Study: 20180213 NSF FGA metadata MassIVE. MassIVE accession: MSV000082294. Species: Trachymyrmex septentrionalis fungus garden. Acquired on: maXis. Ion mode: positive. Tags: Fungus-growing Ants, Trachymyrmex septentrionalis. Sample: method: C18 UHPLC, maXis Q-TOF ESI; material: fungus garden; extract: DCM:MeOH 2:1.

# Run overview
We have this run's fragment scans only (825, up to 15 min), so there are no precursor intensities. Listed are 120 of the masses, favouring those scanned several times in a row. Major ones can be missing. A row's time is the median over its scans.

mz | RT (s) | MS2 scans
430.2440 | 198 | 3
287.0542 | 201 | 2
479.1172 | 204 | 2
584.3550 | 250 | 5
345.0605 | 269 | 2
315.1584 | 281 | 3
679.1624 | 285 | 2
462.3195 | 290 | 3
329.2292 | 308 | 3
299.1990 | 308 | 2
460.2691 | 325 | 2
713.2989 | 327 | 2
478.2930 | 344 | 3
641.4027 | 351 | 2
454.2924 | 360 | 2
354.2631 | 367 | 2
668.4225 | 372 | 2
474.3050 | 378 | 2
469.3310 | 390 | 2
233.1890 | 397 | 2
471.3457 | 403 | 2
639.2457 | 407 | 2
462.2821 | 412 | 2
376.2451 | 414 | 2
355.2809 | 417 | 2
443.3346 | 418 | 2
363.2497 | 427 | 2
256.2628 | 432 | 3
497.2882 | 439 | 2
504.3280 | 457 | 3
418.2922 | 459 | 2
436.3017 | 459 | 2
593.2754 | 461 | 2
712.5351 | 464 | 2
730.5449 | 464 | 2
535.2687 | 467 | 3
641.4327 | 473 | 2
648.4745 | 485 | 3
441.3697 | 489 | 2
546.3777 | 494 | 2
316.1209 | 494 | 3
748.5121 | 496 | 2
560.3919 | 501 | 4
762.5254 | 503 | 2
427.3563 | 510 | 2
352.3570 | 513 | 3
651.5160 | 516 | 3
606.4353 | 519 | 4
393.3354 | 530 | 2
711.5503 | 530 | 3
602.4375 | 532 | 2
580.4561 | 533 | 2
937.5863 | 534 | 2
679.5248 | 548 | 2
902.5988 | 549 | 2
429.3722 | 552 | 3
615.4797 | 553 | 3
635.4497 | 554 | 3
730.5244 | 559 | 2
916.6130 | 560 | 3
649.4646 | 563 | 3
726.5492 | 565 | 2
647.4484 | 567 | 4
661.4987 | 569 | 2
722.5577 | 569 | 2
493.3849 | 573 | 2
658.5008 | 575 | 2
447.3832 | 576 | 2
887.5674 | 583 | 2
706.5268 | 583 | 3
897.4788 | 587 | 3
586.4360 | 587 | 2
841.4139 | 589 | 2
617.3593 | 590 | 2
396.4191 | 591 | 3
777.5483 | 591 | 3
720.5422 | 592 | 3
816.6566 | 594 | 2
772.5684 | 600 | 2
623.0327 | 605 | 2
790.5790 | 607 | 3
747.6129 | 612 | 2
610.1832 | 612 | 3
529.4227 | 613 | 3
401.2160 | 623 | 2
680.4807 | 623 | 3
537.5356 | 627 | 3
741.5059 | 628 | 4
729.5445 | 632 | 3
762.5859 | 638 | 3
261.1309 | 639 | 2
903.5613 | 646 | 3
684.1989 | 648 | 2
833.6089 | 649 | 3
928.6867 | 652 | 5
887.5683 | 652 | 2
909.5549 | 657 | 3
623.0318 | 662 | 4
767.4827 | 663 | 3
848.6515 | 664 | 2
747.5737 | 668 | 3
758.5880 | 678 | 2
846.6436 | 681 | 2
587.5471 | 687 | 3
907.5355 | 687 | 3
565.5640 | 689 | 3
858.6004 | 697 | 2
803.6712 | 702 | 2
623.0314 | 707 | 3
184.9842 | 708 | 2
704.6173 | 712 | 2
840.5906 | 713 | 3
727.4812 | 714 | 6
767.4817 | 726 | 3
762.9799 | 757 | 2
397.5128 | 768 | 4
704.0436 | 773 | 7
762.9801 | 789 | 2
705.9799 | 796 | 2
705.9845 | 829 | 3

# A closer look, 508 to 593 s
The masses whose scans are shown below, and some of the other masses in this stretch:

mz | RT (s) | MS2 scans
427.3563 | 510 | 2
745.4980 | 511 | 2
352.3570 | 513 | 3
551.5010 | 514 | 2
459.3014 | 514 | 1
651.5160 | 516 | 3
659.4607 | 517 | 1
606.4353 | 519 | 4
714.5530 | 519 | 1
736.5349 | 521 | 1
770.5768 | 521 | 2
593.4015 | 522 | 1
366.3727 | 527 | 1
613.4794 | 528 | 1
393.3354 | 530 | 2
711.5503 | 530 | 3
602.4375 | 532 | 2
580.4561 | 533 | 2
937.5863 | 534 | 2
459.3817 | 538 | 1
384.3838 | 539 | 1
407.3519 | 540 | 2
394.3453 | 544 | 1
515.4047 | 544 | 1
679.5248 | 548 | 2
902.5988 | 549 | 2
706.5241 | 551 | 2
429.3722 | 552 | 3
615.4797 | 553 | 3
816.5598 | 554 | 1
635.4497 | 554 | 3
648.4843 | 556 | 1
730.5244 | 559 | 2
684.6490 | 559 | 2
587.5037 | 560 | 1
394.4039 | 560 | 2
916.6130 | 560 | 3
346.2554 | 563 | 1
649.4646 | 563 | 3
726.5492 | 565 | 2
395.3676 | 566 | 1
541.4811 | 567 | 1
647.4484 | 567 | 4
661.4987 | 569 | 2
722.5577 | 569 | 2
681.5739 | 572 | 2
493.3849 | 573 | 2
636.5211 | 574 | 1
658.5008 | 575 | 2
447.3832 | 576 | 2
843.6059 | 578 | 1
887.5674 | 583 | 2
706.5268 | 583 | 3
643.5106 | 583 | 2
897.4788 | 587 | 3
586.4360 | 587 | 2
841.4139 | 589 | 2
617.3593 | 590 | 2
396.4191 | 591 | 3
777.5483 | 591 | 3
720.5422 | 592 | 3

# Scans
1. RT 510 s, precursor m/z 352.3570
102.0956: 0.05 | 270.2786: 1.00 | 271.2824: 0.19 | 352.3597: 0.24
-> C23H46NO+; most likely C23H45NO as [M+H]+. No structure assigned.
Peak formulas, by exact mass: 270.2786 C17H36NO+ loss of C6H10; 352.3597 precursor
Ranked candidates for C23H45NO [M+H]+: N-cyclohexylheptadecanamide, CCCCCCCCCCCCCCCCC(=O)NC1CCCCC1: 0.25; CCCCCCCCCCCCCCCC(=O)N(C)C1CCCCC1 (in silico): 0.04; not listed: 0.71

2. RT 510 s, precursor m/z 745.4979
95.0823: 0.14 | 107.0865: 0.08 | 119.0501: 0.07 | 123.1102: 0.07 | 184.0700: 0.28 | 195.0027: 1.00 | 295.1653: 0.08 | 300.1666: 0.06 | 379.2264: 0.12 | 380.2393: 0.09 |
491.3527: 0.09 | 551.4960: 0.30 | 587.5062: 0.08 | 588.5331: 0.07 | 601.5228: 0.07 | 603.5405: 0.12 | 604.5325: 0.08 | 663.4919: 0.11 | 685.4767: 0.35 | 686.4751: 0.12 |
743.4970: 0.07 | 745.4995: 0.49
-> Tentative composition C38H75NaO10P+.
Peak formulas, by exact mass: 107.0865 C8H11+; 119.0501 C8H7O+; 195.0027 C3H9NaO6P+; 685.4767 C36H71NaO8P+ loss of C2H4O2

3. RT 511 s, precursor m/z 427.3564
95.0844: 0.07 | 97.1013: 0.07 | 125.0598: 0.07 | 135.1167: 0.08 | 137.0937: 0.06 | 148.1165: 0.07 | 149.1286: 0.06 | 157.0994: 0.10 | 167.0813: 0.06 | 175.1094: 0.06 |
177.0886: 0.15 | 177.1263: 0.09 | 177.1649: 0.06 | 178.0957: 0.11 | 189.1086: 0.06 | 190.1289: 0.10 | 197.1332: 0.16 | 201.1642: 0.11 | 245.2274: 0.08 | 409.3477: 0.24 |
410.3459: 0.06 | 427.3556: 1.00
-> Ion formula C29H47O2+; adduct and structure open.

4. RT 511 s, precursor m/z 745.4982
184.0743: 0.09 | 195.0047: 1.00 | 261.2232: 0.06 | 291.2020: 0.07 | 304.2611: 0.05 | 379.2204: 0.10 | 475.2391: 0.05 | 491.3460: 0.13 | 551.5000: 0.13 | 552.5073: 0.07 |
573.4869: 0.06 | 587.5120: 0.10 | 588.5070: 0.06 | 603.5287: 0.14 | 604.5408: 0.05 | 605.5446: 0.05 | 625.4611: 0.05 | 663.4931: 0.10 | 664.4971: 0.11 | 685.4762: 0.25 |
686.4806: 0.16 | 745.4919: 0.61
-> C38H75NaO10P+; most likely C38H75O10P as [M+Na]+. No structure assigned. Class: Glycerophospholipids.
Peak formulas, by exact mass: 475.2391 C21H41NaO8P+; 587.5120 C35H72O4P+ loss of C3H3NaO6; 603.5287 C37H72NaO4+ loss of CH3O6P; 605.5446 C37H74NaO4+ loss of CHO6P; 685.4762 C36H71NaO8P+ loss of C2H4O2; 745.4919 precursor

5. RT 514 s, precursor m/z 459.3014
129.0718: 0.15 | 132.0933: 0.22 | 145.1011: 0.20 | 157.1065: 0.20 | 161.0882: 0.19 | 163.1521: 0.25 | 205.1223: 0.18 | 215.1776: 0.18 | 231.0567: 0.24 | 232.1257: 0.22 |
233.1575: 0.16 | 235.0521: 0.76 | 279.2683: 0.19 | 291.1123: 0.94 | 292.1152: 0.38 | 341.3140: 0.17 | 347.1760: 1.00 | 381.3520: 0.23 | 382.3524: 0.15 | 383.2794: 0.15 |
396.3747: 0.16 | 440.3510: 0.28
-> Ion formula C28H44O3P+; adduct and structure open. A better scan would help confirm this.

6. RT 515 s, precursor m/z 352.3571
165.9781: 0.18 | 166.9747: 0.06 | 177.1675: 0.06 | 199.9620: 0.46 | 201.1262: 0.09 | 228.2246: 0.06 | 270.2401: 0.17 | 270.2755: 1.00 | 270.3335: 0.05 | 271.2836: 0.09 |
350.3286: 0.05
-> Ion formula C23H46NO+; adduct and structure open. A better scan would help confirm this. Much of the strong signal is not assigned to this ion.

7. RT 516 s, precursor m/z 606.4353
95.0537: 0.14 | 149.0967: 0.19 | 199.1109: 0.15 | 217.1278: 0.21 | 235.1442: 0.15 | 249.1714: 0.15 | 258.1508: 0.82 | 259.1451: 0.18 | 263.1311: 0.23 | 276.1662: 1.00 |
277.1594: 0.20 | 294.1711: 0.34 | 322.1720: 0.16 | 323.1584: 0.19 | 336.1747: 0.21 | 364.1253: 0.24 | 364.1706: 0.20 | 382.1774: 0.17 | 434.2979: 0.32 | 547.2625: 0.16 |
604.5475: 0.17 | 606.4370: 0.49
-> By mass alone: 149.0967 C10H13O+.

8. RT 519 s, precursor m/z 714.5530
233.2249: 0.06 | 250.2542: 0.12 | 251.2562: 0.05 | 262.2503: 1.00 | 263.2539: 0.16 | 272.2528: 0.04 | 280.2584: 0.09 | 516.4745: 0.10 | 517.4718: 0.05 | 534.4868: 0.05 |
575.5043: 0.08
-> A weak lead: HexCer 34:2;O3, C40H75NO9, [M+H]+.
Peak formulas, by exact mass: 233.2249 C17H29+; 250.2542 C17H32N+; 262.2503 C18H32N+; 516.4745 C34H62NO2+ loss of C6H14O7; 517.4718 C38H61+; 534.4868 C34H64NO3+ loss of C6H12O6; 575.5043 C37H67O4+ loss of C3H9NO5

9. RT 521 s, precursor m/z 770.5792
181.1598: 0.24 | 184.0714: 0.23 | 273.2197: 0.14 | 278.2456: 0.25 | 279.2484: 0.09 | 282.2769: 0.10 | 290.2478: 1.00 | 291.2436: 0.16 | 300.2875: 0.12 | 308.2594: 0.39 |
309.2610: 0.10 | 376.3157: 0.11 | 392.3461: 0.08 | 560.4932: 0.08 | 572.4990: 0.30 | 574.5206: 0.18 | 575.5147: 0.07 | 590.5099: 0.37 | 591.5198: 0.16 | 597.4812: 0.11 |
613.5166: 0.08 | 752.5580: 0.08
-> Likely the lipid HexCer 37:3;O4 (C43H79NO10, [M+H]+).
Peak formulas, by exact mass: 181.1598 C12H21O+; 273.2197 C19H29O+; 278.2456 C18H32NO+; 282.2769 C18H36NO+; 290.2478 C19H32NO+; 300.2875 C18H38NO2+; 308.2594 C19H34NO2+; 574.5206 C37H68NO3+ loss of C6H12O7; 575.5147 C41H67O+; 591.5198 C34H71O7+ loss of C9H9NO3; 613.5166 C40H69O4+

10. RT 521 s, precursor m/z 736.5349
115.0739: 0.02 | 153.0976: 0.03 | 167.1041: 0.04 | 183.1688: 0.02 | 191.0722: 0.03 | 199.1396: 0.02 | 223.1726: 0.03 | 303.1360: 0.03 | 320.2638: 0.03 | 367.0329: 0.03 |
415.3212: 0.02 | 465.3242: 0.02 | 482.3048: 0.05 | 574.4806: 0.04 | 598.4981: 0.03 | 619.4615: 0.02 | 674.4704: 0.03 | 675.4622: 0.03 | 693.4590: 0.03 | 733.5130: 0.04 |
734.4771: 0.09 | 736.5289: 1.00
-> Elutes with scan 8, and the two masses fit one molecule, C40H75NO9, as [M+H]+ there and [M+Na]+ here. The ion is then C40H75NNaO9+.
Peak formulas, by exact mass: 115.0739 C6H11O2+; 167.1041 C8H16NaO2+; 482.3048 C24H45NNaO7+; 736.5289 precursor

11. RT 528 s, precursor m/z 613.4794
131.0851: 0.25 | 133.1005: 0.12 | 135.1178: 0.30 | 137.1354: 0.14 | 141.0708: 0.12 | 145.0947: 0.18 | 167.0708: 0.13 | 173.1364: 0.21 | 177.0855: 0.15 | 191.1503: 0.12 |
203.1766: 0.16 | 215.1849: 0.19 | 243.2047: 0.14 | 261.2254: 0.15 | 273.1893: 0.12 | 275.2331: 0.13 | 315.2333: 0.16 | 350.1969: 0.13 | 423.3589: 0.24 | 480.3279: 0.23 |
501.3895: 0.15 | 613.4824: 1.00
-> Tentative composition C39H65O5+. A better scan would help confirm this.

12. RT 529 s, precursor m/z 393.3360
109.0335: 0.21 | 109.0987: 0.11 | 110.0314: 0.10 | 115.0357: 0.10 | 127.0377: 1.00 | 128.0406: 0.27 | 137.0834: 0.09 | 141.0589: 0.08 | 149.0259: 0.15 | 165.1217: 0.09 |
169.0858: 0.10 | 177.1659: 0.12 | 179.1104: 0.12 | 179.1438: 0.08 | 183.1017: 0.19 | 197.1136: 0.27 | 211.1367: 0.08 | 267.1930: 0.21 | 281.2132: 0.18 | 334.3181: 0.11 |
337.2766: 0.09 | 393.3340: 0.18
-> Tentative composition C25H45O3+.

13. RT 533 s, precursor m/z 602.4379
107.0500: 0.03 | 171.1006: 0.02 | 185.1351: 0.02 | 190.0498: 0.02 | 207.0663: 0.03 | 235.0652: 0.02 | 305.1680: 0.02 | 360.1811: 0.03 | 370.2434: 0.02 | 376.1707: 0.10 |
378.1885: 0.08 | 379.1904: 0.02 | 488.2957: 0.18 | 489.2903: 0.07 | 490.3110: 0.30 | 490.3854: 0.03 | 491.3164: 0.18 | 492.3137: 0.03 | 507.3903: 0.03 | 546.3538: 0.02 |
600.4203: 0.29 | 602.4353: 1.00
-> Tentative composition C34H61NNaO6+. A better scan would help confirm this.
Peak formulas, by exact mass: 107.0500 C7H7O+; 171.1006 C9H15O3+; 190.0498 C10H8NO3+; 207.0663 C11H11O4+; 376.1707 C18H27NNaO6+; 378.1885 C18H29NNaO6+; 488.2957 C26H43NNaO6+ loss of C8H18; 490.3110 C26H45NNaO6+ loss of C8H16; 602.4353 precursor

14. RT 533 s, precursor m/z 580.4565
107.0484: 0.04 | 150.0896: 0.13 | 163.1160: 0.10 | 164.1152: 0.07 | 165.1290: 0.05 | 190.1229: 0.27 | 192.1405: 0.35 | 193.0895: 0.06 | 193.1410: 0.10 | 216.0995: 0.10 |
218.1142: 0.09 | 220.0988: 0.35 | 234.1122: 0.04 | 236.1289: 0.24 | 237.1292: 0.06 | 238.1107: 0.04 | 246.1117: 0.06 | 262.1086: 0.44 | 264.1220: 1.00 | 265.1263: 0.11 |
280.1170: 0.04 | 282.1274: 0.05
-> Tentative composition C34H62NO6+. Another ion of the same compound would help confirm this.
Peak formulas, by exact mass: 107.0484 C7H7O+; 150.0896 C9H12NO+; 190.1229 C12H16NO+; 234.1122 C13H16NO3+; 236.1289 C13H18NO3+; 246.1117 C14H16NO3+; 262.1086 C14H16NO4+; 264.1220 C14H18NO4+; 280.1170 C14H18NO5+

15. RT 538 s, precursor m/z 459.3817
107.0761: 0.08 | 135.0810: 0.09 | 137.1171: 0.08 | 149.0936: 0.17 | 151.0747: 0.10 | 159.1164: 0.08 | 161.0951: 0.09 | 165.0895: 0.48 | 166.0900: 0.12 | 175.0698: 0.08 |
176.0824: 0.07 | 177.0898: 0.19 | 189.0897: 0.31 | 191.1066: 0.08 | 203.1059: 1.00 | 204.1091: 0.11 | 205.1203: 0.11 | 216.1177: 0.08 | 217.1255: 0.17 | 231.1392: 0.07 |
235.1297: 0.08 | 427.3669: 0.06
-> Tentative composition C30H51O3+.
Peak formulas, by exact mass: 135.0810 C9H11O+; 151.0747 C9H11O2+; 159.1164 C12H15+; 161.0951 C11H13O+; 165.0895 C10H13O2+; 177.0898 C11H13O2+; 189.0897 C12H13O2+; 191.1066 C12H15O2+; 203.1059 C13H15O2+; 205.1203 C13H17O2+; 231.1392 C15H19O2+

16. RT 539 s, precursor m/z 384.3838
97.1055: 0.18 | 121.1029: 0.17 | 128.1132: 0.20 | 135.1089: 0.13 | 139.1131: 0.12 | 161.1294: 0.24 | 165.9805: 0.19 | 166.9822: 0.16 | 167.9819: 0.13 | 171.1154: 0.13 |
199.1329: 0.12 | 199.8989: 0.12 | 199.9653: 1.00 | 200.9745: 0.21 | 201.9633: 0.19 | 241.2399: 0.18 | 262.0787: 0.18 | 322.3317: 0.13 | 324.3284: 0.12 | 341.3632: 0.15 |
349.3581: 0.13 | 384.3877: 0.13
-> Tentative composition C24H50NO2+. Much of the strong signal is not assigned to this ion.

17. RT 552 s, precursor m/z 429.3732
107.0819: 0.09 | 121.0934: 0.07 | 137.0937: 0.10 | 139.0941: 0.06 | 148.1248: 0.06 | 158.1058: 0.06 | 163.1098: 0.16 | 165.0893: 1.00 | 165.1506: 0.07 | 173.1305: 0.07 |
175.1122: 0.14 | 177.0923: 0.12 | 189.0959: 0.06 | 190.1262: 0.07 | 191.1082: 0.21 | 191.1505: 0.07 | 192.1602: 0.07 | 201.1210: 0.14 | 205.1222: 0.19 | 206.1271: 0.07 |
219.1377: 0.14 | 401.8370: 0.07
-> Ion formula C29H49O2+; adduct and structure open.
Peak formulas, by exact mass: 165.0893 C10H13O2+; 175.1122 C12H15O+; 205.1222 C13H17O2+; 219.1377 C14H19O2+

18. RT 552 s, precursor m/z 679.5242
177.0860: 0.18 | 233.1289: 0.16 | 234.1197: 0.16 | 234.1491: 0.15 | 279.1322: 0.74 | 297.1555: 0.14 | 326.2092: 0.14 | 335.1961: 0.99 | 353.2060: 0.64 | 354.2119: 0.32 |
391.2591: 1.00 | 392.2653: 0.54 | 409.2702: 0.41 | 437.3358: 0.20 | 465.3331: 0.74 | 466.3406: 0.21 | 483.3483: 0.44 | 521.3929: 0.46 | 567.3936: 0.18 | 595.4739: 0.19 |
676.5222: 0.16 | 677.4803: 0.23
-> Candidate ion formulas, none certain: C39H71N2O7+ 0.09.

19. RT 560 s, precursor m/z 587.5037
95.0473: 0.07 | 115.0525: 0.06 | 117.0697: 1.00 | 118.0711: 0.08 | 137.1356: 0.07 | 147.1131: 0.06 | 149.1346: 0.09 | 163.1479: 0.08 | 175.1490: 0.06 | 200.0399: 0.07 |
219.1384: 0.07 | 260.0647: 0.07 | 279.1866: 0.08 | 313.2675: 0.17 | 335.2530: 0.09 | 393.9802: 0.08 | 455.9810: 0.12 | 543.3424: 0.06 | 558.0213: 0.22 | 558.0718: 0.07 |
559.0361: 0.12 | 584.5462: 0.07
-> By mass alone: 163.1479 C12H19+, 117.0697 C9H9+.

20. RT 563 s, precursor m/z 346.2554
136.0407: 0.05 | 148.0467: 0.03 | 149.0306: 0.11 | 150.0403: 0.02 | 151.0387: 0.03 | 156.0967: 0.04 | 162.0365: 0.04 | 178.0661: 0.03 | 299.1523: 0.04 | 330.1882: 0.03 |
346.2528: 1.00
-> Tentative composition C22H36NS+.

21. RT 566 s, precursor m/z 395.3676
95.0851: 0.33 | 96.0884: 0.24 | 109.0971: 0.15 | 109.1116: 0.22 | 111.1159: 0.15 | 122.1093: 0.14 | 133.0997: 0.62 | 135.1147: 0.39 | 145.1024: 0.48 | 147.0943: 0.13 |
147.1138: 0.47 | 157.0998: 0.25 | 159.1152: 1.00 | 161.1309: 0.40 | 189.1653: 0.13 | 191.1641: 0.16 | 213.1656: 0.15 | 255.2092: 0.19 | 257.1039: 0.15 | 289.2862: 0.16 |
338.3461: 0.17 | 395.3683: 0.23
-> By mass alone: 111.1159 C8H15+, 95.0851 C7H11+.

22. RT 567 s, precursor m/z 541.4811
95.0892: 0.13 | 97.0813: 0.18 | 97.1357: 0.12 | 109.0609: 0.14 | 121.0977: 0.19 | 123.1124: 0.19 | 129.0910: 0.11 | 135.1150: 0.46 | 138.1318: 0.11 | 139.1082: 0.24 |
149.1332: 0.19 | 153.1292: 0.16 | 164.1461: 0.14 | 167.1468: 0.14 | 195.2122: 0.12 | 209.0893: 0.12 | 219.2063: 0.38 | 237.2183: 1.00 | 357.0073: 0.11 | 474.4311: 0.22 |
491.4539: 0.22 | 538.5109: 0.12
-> By mass alone: 149.1332 C11H17+.

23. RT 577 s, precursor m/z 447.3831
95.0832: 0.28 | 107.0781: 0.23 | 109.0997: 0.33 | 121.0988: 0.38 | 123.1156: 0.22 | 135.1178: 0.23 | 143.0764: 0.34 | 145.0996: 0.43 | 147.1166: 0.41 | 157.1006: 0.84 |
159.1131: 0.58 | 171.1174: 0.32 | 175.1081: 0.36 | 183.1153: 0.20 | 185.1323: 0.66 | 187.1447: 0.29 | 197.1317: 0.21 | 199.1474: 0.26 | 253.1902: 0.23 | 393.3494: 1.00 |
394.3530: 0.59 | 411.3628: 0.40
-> Ion formula C29H51O3+; adduct and structure open. Class: Steroids and steroid derivatives.
Peak formulas, by exact mass: 109.0997 C8H13+; 123.1156 C9H15+; 135.1178 C10H15+; 145.0996 C11H13+; 147.1166 C11H15+; 157.1006 C12H13+; 171.1174 C13H15+; 183.1153 C14H15+; 185.1323 C14H17+; 197.1317 C15H17+; 199.1474 C15H19+; 393.3494 C29H45+ loss of 3 H2O; 411.3628 C29H47O+ loss of 2 H2O
Ranked candidates for C29H50O3 [M+H]+: 3,7,16-Trihydroxystigmast-5-ene, CCC(CCC(C)C1C(O)CC2C3C(O)C=C4CC(O)CCC4(C)C3CCC21C)C(C)C: 0.10; Stigmastentriol, CCC(CC(O)C(C)C1CCC2C3C(O)C=C4CC(O)CCC4(C)C3CCC12C)C(C)C: 0.08; CCC(CCC(C)(O)C1CCC2C3C(O)C=C4CC(O)CCC4(C)C3CCC21C)C(C)C: 0.03; not listed: 0.79

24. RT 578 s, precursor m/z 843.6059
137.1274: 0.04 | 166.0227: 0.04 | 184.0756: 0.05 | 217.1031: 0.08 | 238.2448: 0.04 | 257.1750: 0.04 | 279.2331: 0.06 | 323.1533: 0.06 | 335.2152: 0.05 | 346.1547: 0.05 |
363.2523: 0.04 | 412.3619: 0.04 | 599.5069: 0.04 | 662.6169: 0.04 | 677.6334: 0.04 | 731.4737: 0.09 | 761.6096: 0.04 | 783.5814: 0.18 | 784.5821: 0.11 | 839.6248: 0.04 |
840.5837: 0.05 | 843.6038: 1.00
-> Precursor loses C2H4O2 to 783.5814.

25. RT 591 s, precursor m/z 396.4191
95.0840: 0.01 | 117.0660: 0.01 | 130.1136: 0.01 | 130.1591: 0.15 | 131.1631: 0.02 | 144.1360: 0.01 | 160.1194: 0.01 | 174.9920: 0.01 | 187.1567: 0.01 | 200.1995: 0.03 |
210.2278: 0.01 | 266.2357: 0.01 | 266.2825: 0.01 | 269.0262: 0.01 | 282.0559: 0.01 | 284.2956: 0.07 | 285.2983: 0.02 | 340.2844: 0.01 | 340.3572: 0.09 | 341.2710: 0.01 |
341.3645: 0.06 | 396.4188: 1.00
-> C26H54NO+; most likely C26H53NO as [M+H]+. No structure assigned. Class: Fatty Acyls.
Peak formulas, by exact mass: 95.0840 C7H11+; 130.1591 C8H20N+; 200.1995 C12H26NO+ loss of C14H28; 266.2825 C18H36N+ loss of C8H18O; 284.2956 C18H38NO+ loss of C8H16; 340.3572 C22H46NO+ loss of C4H8; 396.4188 precursor
Ranked candidates for C26H53NO [M+H]+: N,N-dibutyloctadecanamide, CCCCCCCCCCCCCCCCCC(=O)N(CCCC)CCCC: 0.24; N,N-bis(2-methylpropyl)octadecanamide, CCCCCCCCCCCCCCCCCC(=O)N(CC(C)C)CC(C)C: 0.21; N,N-di(butan-2-yl)octadecanamide, CCCCCCCCCCCCCCCCCC(=O)N(C(C)CC)C(C)CC: 0.04; not listed: 0.51

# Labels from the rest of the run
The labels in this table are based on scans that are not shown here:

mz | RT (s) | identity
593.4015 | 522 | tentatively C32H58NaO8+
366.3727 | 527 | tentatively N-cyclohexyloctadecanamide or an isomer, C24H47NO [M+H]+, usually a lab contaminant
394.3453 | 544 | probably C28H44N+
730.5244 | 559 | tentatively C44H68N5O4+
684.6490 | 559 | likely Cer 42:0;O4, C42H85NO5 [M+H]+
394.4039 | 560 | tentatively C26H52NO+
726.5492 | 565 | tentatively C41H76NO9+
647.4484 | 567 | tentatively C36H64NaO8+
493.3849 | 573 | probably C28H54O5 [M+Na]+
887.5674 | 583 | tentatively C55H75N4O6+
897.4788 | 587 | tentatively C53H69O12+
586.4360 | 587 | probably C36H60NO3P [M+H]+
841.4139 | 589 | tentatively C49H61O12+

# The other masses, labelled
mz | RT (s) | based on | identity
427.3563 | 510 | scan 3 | probably C29H47O2+
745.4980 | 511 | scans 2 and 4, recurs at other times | probably C38H75O10P [M+Na]+ (perhaps background, or a peak's tail)
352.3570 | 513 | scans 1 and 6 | probably C23H45NO [M+H]+
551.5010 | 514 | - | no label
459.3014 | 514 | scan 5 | probably C28H44O3P+
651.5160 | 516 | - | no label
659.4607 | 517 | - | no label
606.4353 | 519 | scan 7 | no label
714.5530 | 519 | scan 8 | tentatively HexCer 34:2;O3, C40H75NO9 [M+H]+
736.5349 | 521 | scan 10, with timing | probably [M+Na]+ of the molecule that gives 714.5530 (tentatively HexCer 34:2;O3)
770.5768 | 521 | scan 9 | likely HexCer 37:3;O4, C43H79NO10 [M+H]+
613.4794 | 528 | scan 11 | tentatively C39H65O5+
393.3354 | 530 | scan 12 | tentatively C25H45O3+
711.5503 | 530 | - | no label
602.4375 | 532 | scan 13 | tentatively C34H61NNaO6+
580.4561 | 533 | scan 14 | tentatively C34H62NO6+
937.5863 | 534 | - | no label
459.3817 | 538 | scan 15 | tentatively C30H51O3+
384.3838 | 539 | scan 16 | tentatively C24H50NO2+ (the spectrum may be mixed)
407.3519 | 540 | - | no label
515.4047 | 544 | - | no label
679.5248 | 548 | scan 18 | no label
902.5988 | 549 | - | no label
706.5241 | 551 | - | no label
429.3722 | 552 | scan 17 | C29H49O2+
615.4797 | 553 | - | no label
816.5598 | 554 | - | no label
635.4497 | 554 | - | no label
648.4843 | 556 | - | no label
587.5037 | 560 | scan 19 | no label
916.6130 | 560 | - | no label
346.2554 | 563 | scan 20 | tentatively C22H36NS+
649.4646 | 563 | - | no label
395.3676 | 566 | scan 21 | no label
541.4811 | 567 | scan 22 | no label
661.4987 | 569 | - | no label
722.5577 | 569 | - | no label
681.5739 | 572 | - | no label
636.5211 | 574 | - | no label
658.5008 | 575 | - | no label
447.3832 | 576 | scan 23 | C29H51O3+
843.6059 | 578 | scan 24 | no label
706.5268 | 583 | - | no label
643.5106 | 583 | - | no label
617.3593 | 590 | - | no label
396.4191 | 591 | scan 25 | probably C26H53NO [M+H]+
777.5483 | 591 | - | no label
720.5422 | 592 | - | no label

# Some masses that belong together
- At 519 s, 2 masses probably come from one molecule, tentatively HexCer 34:2;O3 (C40H75NO9): 714.5530 [M+H]+ and 736.5349 [M+Na]+.